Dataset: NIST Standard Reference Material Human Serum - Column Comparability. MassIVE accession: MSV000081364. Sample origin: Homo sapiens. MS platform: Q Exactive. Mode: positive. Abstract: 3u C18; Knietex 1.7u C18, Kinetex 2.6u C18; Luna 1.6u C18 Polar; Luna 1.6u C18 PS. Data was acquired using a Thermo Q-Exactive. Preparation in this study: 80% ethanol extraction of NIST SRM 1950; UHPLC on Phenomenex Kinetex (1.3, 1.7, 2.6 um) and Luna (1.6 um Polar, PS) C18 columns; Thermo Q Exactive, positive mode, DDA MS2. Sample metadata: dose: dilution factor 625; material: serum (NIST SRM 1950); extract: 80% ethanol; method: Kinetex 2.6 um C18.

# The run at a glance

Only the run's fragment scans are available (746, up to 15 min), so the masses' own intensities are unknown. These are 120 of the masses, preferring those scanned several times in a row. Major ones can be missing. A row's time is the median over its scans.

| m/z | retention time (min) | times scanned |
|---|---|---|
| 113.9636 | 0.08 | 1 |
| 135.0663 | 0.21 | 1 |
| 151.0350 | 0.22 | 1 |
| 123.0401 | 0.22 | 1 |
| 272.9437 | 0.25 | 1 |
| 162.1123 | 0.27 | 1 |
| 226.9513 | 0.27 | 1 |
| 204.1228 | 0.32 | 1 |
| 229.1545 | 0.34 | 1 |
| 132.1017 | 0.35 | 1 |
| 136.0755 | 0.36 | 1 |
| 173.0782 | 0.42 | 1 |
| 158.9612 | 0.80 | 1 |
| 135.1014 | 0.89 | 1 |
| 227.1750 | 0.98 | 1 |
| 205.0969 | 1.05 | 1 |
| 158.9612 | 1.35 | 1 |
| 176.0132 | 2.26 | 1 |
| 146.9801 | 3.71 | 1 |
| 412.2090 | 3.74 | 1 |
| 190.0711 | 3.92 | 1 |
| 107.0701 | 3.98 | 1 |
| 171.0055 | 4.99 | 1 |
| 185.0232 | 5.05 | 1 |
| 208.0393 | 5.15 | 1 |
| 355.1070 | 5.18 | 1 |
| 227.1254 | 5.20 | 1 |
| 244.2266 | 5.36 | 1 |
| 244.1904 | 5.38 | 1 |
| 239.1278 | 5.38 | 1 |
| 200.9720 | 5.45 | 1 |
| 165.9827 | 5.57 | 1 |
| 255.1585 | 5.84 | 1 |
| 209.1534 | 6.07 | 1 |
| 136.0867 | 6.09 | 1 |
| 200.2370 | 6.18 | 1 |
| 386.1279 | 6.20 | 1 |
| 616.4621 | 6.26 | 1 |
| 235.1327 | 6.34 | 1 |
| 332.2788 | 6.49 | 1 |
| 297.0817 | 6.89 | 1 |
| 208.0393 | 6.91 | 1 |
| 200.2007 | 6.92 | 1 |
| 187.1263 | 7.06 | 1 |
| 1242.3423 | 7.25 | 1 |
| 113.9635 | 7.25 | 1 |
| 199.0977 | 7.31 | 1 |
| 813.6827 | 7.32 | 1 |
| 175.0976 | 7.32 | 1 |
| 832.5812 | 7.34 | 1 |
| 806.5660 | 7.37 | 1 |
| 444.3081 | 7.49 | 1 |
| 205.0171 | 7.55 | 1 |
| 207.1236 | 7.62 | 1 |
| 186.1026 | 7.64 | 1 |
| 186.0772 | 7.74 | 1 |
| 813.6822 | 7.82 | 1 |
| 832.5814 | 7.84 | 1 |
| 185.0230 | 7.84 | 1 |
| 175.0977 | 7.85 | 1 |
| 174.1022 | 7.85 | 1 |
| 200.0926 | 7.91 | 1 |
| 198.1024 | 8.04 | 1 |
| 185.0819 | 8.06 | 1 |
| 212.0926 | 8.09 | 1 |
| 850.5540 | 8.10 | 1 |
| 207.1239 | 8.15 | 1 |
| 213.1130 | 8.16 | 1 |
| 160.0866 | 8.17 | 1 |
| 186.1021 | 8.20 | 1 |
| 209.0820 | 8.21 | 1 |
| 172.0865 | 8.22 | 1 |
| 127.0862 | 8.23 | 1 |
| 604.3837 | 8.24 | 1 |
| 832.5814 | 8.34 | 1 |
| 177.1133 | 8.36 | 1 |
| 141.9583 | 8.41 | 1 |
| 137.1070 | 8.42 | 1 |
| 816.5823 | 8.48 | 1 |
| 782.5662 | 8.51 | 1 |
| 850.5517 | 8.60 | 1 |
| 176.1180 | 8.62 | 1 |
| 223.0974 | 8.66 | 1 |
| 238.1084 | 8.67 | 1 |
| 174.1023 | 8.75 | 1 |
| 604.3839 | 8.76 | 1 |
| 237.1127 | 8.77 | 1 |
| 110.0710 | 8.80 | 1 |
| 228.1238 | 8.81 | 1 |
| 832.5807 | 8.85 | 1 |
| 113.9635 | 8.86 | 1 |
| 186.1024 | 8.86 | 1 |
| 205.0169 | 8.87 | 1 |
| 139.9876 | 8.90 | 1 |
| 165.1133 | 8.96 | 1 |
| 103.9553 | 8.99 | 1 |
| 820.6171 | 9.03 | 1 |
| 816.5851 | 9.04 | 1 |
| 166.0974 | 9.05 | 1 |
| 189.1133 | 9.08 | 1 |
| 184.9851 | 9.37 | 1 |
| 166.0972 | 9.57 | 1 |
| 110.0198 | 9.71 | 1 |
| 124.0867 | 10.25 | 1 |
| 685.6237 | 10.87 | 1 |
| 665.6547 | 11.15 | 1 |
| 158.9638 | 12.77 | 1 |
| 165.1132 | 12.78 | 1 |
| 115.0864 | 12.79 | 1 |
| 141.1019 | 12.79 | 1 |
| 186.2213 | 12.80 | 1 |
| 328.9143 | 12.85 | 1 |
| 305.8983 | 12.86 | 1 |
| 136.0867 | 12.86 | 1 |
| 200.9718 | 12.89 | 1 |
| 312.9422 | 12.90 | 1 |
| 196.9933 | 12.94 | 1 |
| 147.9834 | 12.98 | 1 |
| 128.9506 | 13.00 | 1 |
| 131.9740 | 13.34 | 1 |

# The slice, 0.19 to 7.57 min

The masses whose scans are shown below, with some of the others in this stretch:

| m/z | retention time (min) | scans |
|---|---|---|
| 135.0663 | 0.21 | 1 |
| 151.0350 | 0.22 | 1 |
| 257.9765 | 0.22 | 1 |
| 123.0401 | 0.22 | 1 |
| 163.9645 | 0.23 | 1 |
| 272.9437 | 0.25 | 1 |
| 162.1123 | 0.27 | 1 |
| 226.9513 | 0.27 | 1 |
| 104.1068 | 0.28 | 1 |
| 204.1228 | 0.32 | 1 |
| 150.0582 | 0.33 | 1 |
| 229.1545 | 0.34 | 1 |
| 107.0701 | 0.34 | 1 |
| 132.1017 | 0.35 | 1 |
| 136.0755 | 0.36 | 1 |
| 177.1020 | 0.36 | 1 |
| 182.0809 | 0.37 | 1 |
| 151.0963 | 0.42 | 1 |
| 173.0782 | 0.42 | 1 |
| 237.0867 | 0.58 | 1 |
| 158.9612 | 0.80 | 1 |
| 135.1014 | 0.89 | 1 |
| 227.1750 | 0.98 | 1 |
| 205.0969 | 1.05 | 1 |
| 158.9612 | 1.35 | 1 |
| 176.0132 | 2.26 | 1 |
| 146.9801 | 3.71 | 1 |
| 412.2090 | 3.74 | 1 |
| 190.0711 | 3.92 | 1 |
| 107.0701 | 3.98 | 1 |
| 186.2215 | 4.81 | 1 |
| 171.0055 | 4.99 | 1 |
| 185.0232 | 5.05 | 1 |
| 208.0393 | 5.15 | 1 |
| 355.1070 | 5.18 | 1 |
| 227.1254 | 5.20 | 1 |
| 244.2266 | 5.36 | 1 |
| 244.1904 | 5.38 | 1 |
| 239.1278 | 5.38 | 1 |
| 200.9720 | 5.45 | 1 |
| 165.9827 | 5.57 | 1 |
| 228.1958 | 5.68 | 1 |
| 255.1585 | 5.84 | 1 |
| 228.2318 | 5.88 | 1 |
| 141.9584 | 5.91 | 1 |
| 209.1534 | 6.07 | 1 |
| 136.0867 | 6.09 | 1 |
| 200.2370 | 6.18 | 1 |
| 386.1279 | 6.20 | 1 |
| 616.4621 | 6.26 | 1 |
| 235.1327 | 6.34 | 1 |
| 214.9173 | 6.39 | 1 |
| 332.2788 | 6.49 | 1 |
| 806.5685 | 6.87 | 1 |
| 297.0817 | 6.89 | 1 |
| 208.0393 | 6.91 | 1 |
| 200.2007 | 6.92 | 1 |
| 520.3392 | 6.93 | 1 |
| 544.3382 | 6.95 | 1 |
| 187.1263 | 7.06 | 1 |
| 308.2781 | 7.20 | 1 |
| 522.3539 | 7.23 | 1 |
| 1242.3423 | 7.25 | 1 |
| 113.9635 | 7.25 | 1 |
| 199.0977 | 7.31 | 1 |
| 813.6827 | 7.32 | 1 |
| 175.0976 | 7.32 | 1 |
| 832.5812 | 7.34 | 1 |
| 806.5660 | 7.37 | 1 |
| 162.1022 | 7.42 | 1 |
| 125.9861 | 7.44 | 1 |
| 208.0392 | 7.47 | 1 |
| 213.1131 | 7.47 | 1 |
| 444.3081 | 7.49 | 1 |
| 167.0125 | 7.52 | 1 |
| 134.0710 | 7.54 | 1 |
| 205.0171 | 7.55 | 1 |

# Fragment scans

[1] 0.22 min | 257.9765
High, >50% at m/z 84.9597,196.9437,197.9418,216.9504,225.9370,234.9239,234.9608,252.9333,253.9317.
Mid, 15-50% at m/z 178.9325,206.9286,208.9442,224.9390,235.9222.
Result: Likely inorganic or metal-containing ion. (p = 0.80)

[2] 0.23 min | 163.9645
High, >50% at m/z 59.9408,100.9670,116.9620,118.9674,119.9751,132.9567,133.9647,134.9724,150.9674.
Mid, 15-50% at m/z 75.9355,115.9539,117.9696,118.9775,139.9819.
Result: Likely inorganic or metal-containing ion. (p = 0.80)

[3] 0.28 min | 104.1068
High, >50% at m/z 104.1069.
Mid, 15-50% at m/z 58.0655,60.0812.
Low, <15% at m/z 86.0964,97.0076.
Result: Best structure, with high confidence: Choline, C[N+](C)(C)CCO (C5H14NO, [M]+). (p = 0.92).
Possible structures for C5H14NO [M]+ (probability):
- 92% Choline, C[N+](C)(C)CCO
- 8% other
Assigned peaks:
- m/z 58.0655 C3H8N+ dimethyliminium
- m/z 60.0812 C3H10N+ protonated trimethylamine
- m/z 86.0964 C5H12N+ (H2O lost)
- m/z 104.1069 C5H14NO+ (precursor)

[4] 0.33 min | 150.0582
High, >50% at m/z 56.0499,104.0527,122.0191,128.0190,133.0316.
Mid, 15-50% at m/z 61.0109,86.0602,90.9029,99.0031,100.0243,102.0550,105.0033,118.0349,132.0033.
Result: Best structure, with high confidence: Methionine, CSCCC(N)C(=O)O (C5H11NO2S, [M+H]+).

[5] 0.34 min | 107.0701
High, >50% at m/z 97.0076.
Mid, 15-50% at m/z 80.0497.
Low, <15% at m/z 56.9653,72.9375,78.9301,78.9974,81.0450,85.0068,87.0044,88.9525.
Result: Ion formula probably C4H11O3+. The call may need more than this one scan. Some main peaks are unassigned, so the spectrum may be mixed.

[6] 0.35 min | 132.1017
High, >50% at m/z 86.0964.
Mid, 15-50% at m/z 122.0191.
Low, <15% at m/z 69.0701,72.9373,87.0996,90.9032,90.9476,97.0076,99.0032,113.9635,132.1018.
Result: Ion C6H14NO2+, likely [M+H]+ of C6H13NO2; structure open. (p = 0.98). Likely class: Carboxylic acids and derivatives.
Possible structures for C6H13NO2 [M+H]+ (probability):
- 29% Leucine, CC(C)CC(N)C(=O)O
- 12% Isoleucine, CCC(C)C(N)C(=O)O
- 5% Norleucine, CCCCC(N)C(=O)O
- 54% other
Assigned peaks:
- m/z 69.0701 C5H9+ (CH5NO2 lost)
- m/z 86.0964 C5H12N+ (CH2O2 lost)
- m/z 132.1018 C6H14NO2+ (precursor)

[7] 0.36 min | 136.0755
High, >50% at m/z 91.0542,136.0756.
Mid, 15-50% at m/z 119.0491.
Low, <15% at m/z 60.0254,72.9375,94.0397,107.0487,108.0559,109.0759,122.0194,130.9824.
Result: Ion formula C8H10NO+; adduct and structure open. May be an in-source fragment. (p = 1.00).
Assigned peaks:
- m/z 91.0542 C7H7+ (CH3NO lost)
- m/z 107.0487 C7H7O+ (CH3N lost)
- m/z 119.0491 C8H7O+ (NH3 lost)
- m/z 136.0756 C8H10NO+ (precursor)

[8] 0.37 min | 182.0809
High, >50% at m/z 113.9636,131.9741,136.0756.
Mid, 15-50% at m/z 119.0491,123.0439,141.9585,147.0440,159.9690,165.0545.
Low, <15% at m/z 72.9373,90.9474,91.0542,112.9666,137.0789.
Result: Ion formula C9H12NO3+; adduct and structure open. Some main peaks are unassigned, so the spectrum may be mixed.

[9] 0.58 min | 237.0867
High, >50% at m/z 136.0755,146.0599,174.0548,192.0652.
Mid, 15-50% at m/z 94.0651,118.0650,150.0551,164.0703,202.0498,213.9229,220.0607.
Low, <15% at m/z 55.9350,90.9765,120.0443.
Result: Level 2: Formylkynurenine | C11H12N2O4 | [M+H]+ | NC(CC(=O)c1ccccc1NC=O)C(=O)O.
Assigned peaks:
- m/z 94.0651 C6H8N+
- m/z 118.0650 C8H8N+
- m/z 120.0443 C7H6NO+
- m/z 136.0755 C8H10NO+
- m/z 146.0599 C9H8NO+ (C2H5NO3 lost)
- m/z 150.0551 C8H8NO2+ (C3H5NO2 lost)
- m/z 164.0703 C9H10NO2+ (C2H3NO2 lost)
- m/z 174.0548 C10H8NO2+ (CH5NO2 lost)
- m/z 192.0652 C10H10NO3+ (CH3NO lost)
- m/z 202.0498 C11H8NO3+ (H2O + NH3 lost)
- m/z 220.0607 C11H10NO4+ (NH3 lost)

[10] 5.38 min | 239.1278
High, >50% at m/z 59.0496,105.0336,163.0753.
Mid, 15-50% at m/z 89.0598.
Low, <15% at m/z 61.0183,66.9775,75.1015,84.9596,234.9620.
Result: Ion C13H19O4+, likely [M+H]+ of C13H18O4; structure open. (p = 0.97).
Possible structures for C13H18O4 [M+H]+ (probability):
- 14% 2-[2-(2-methoxyethoxy)ethoxy]-1-phenylethanone, COCCOCCOCC(=O)c1ccccc1
- 9% 1-(2-hydroxypropoxy)propan-2-yl benzoate, CC(O)COCC(C)OC(=O)c1ccccc1
- 77% other
Assigned peaks:
- m/z 59.0496 C3H7O+
- m/z 89.0598 C4H9O2+
- m/z 105.0336 C7H5O+
- m/z 163.0753 C10H11O2+ (C3H8O2 lost)

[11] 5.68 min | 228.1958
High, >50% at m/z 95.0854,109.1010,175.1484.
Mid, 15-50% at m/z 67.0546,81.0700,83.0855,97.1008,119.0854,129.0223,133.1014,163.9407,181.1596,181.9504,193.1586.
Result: Ion formula C13H26NO2+; adduct and structure open. (p = 1.00).
Assigned peaks:
- m/z 67.0546 C5H7+
- m/z 81.0700 C6H9+
- m/z 83.0855 C6H11+
- m/z 95.0854 C7H11+
- m/z 97.1008 C7H13+
- m/z 109.1010 C8H13+
- m/z 119.0854 C9H11+
- m/z 133.1014 C10H13+
- m/z 175.1484 C13H19+ (2 H2O + NH3 lost)
- m/z 193.1586 C13H21O+ (H2O + NH3 lost)

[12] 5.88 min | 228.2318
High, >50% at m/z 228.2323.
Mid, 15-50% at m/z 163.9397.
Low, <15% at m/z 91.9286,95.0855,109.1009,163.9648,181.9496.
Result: Ion formula probably C14H30NO+.

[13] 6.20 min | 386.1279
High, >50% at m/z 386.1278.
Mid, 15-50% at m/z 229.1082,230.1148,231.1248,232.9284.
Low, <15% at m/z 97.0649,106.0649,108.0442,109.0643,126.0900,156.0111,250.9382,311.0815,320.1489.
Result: Ion C18H20N5O3S+, likely [M+H]+ of C18H19N5O3S; structure open. (p = 0.98).
Possible structures for C18H19N5O3S [M+H]+ (probability):
- 11% Nc1ccc(S(=O)(=O)Nc2nc3ccccc3nc2N2CCOCC2)cc1
- 89% other
Assigned peaks:
- m/z 97.0649 C6H9O+
- m/z 106.0649 C7H8N+
- m/z 108.0442 C6H6NO+
- m/z 109.0643 C7H9O+
- m/z 156.0111 C6H6NO2S+
- m/z 229.1082 C12H13N4O+
- m/z 231.1248 C12H15N4O+
- m/z 320.1489 C18H18N5O+ (H2O2S lost)
- m/z 386.1278 C18H20N5O3S+ (precursor)

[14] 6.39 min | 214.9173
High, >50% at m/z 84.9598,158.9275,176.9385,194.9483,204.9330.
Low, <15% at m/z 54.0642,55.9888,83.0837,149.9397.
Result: Likely inorganic or metal-containing ion. (p = 0.80)

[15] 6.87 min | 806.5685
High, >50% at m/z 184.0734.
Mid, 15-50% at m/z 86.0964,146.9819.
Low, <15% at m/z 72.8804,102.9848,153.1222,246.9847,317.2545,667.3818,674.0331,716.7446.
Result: Ion formula probably C44H82NNaO8P+. A better scan would help confirm this. (p = 0.67).
Assigned peaks:
- m/z 86.0964 C5H12N+
- m/z 146.9819 C2H5NaO4P+

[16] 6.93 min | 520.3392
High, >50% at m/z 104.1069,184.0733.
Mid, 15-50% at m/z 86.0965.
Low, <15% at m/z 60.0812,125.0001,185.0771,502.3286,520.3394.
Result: LPC 18:2, C26H50NO7P, [M+H]+; lysophosphatidylcholine by its class-specific fragments. Double-bond position and branching are not determined.
Assigned peaks:
- m/z 86.0965 C5H12N+
- m/z 104.1069 C5H14NO+
- m/z 125.0001 C2H6O4P+
- m/z 184.0733 C5H15NO4P+
- m/z 502.3286 C26H49NO6P+ (H2O lost)
- m/z 520.3394 C26H51NO7P+ (precursor)

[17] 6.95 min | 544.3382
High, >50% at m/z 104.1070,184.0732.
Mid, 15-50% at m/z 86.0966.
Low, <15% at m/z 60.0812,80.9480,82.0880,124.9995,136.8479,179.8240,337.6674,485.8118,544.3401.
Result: [M+H]+ of LPC 20:4, C28H50NO7P (rule-based lipid annotation).
Assigned peaks:
- m/z 60.0812 C3H10N+
- m/z 86.0966 C5H12N+
- m/z 104.1070 C5H14NO+
- m/z 184.0732 C5H15NO4P+
- m/z 544.3401 C28H51NO7P+ (precursor)

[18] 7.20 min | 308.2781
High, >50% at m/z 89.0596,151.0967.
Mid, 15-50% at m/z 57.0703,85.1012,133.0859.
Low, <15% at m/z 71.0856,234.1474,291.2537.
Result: Ion C16H38NO4+, likely [M+NH4]+ of C16H34O4; structure open. (p = 0.97). Likely class: Organooxygen compounds.
Possible structures for C16H34O4 [M+NH4]+ (probability):
- 49% 2-[2-(2-decoxyethoxy)ethoxy]ethanol, CCCCCCCCCCOCCOCCOCCO
- 14% 2-[2-[2-(8-methylnonoxy)ethoxy]ethoxy]ethanol, CC(C)CCCCCCCOCCOCCOCCO
- 6% 2-[2-[2-(3-methylnonoxy)ethoxy]ethoxy]ethanol, CCCCCCC(C)CCOCCOCCOCCO
- 4% 2-[2-[2-(7-methylnonoxy)ethoxy]ethoxy]ethanol, CCC(C)CCCCCCOCCOCCOCCO
- 27% other
Assigned peaks:
- m/z 57.0703 C4H9+
- m/z 71.0856 C5H11+
- m/z 85.1012 C6H13+
- m/z 151.0967 C6H15O4+
- m/z 291.2537 C16H35O4+ (NH3 lost)

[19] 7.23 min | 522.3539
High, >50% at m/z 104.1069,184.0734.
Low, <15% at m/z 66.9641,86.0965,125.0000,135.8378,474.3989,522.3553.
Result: Fragments are those of a lysophosphatidylcholine. Mass fits LPC 18:1, C26H52NO7P, as [M+H]+. The chain is known only by its carbons and double bonds.
Assigned peaks:
- m/z 86.0965 C5H12N+
- m/z 104.1069 C5H14NO+
- m/z 125.0000 C2H6O4P+
- m/z 184.0734 C5H15NO4P+
- m/z 522.3553 C26H53NO7P+ (precursor)

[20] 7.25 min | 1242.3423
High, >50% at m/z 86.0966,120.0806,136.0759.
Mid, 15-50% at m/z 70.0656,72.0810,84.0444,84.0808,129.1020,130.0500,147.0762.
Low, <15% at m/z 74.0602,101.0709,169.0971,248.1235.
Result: Not annotated.

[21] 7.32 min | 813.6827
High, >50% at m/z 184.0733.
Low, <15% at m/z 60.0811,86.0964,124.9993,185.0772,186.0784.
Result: [M+H]+ of SM 42:2;O2, C47H93N2O6P (rule-based lipid annotation). Only the total of carbons and double bonds is known.
Assigned peaks:
- m/z 86.0964 C5H12N+
- m/z 124.9993 C2H6O4P+
- m/z 184.0733 C5H15NO4P+

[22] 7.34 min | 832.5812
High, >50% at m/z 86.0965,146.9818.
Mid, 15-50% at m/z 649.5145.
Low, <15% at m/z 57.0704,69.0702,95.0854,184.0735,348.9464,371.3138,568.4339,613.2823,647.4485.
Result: Ion C46H84NNaO8P+, likely [M+Na]+ of C46H84NO8P; structure open. A better scan would help confirm this. (p = 0.87).
Assigned peaks:
- m/z 57.0704 C4H9+
- m/z 69.0702 C5H9+
- m/z 86.0965 C5H12N+
- m/z 95.0854 C7H11+
- m/z 146.9818 C2H5NaO4P+
- m/z 371.3138 C22H43O4+

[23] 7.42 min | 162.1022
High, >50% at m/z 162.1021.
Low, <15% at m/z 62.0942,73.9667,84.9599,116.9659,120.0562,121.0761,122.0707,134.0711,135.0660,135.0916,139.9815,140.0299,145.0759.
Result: Ion formula probably C9H12N3+. A better scan would help confirm this.

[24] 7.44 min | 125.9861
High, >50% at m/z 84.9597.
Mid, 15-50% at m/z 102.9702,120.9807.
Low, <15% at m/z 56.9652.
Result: Reads as calcium adduct ion (CaC3H4NO2+). (p = 0.65)

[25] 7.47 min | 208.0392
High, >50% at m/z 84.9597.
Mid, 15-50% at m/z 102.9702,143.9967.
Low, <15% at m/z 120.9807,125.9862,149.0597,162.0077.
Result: Reads as calcium adduct ion (CaC7H10N3O2+). (p = 0.80)

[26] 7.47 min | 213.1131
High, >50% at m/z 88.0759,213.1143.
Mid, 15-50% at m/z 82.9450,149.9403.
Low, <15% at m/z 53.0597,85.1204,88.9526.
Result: Likely inorganic or metal-containing ion. A better scan would help confirm this. (p = 0.78)

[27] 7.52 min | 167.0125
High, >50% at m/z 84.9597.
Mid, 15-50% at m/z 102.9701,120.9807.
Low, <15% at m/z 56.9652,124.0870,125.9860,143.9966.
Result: Likely inorganic or metal-containing ion. (p = 0.80)

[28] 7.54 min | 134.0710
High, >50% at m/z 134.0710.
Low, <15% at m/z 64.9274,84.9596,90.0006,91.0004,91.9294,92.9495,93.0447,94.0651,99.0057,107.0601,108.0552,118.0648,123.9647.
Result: Ion formula C7H8N3+; adduct and structure open. (p = 0.97).
Assigned peaks:
- m/z 93.0447 C5H5N2+ (C2H3N lost)
- m/z 94.0651 C6H8N+ (CN2 lost)
- m/z 107.0601 C6H7N2+ (HCN lost)
- m/z 108.0552 C5H6N3+ (C2H2 lost)
- m/z 134.0710 C7H8N3+ (precursor)

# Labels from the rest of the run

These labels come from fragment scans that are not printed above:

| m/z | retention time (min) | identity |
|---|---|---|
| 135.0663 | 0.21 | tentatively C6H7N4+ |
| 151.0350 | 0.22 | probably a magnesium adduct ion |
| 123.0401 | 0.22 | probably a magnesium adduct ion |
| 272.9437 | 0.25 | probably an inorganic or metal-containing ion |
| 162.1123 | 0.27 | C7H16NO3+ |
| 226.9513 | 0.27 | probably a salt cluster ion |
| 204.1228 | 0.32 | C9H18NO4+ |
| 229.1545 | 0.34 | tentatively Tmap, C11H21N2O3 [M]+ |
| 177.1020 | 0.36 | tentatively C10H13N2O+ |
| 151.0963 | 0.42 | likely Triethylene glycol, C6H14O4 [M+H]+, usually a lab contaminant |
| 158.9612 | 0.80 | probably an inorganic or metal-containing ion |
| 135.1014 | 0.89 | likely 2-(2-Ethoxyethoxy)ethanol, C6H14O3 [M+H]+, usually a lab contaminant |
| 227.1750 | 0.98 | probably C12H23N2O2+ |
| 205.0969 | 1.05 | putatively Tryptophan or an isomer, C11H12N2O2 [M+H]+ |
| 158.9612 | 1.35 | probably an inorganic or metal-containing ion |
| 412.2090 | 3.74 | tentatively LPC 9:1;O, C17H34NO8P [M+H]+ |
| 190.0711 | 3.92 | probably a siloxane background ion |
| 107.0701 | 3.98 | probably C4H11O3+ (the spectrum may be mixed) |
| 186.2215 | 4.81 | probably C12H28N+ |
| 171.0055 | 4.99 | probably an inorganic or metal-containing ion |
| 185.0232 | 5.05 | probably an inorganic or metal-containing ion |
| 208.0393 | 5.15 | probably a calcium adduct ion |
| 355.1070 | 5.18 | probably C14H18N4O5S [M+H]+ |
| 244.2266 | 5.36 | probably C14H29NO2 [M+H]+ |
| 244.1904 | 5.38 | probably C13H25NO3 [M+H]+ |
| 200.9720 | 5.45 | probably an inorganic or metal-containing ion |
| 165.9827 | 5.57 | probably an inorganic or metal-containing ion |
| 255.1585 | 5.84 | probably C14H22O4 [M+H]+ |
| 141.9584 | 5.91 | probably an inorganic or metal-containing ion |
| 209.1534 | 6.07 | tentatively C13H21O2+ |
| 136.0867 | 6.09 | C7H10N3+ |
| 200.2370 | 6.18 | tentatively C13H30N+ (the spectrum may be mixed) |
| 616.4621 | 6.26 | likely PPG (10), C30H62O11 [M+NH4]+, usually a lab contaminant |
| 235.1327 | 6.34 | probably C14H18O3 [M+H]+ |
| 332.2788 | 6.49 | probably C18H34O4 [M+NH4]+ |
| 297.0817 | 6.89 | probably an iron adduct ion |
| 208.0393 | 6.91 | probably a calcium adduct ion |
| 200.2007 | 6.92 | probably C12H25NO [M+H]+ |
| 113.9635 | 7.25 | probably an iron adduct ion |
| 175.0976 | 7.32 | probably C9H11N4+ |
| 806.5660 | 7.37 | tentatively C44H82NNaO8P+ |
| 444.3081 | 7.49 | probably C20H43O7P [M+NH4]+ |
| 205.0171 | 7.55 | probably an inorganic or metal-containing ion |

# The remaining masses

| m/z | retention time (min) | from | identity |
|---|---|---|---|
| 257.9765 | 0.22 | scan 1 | probably an inorganic or metal-containing ion |
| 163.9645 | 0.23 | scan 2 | probably an inorganic or metal-containing ion |
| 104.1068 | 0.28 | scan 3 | Choline, C5H14NO [M]+ |
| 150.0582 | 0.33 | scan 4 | likely Methionine, C5H11NO2S [M+H]+ |
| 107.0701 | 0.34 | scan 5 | tentatively C4H11O3+ (the spectrum may be mixed) |
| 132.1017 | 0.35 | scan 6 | probably C6H13NO2 [M+H]+ |
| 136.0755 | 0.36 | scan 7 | C8H10NO+ |
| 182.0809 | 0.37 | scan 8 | probably C9H12NO3+ (the spectrum may be mixed) |
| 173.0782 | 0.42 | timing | probably [M+Na]+ of the molecule that gives 151.0963 (likely Triethylene glycol), usually a lab contaminant |
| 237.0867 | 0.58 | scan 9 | putatively Formylkynurenine, C11H12N2O4 [M+H]+ |
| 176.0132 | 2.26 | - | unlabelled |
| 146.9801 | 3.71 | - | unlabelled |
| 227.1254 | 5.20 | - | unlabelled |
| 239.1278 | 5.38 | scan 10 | probably C13H18O4 [M+H]+ |
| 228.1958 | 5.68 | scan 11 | C13H26NO2+ |
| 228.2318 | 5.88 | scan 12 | tentatively C14H30NO+ |
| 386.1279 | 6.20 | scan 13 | probably C18H19N5O3S [M+H]+ |
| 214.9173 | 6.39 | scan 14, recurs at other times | probably an inorganic or metal-containing ion (perhaps background, or a peak's tail) |
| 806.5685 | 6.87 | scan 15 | tentatively C44H82NNaO8P+ |
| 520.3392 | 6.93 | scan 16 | LPC 18:2, C26H50NO7P [M+H]+ |
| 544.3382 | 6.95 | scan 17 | LPC 20:4, C28H50NO7P [M+H]+ |
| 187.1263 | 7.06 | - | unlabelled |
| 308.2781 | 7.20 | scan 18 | probably C16H34O4 [M+NH4]+ |
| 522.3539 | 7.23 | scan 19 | LPC 18:1, C26H52NO7P [M+H]+ |
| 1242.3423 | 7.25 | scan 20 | unlabelled |
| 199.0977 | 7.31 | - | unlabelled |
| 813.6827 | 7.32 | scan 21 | SM 42:2;O2, C47H93N2O6P [M+H]+ |
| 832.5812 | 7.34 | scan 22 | probably C46H84NO8P [M+Na]+ |
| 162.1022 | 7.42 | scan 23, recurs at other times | tentatively C9H12N3+ (perhaps background, or a peak's tail) |
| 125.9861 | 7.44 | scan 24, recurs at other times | probably a calcium adduct ion (perhaps background, or a peak's tail) |
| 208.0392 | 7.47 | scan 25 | probably a calcium adduct ion |
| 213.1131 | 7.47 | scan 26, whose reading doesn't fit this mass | unlabelled |
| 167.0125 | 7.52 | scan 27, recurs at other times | probably an inorganic or metal-containing ion (perhaps background, or a peak's tail) |
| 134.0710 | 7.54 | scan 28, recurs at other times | C7H8N3+ (perhaps background, or a peak's tail) |

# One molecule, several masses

- At 0.42 min, 2 masses probably come from one molecule, likely Triethylene glycol (C6H14O4), usually a lab contaminant: 151.0963 [M+H]+ and 173.0782 [M+Na]+.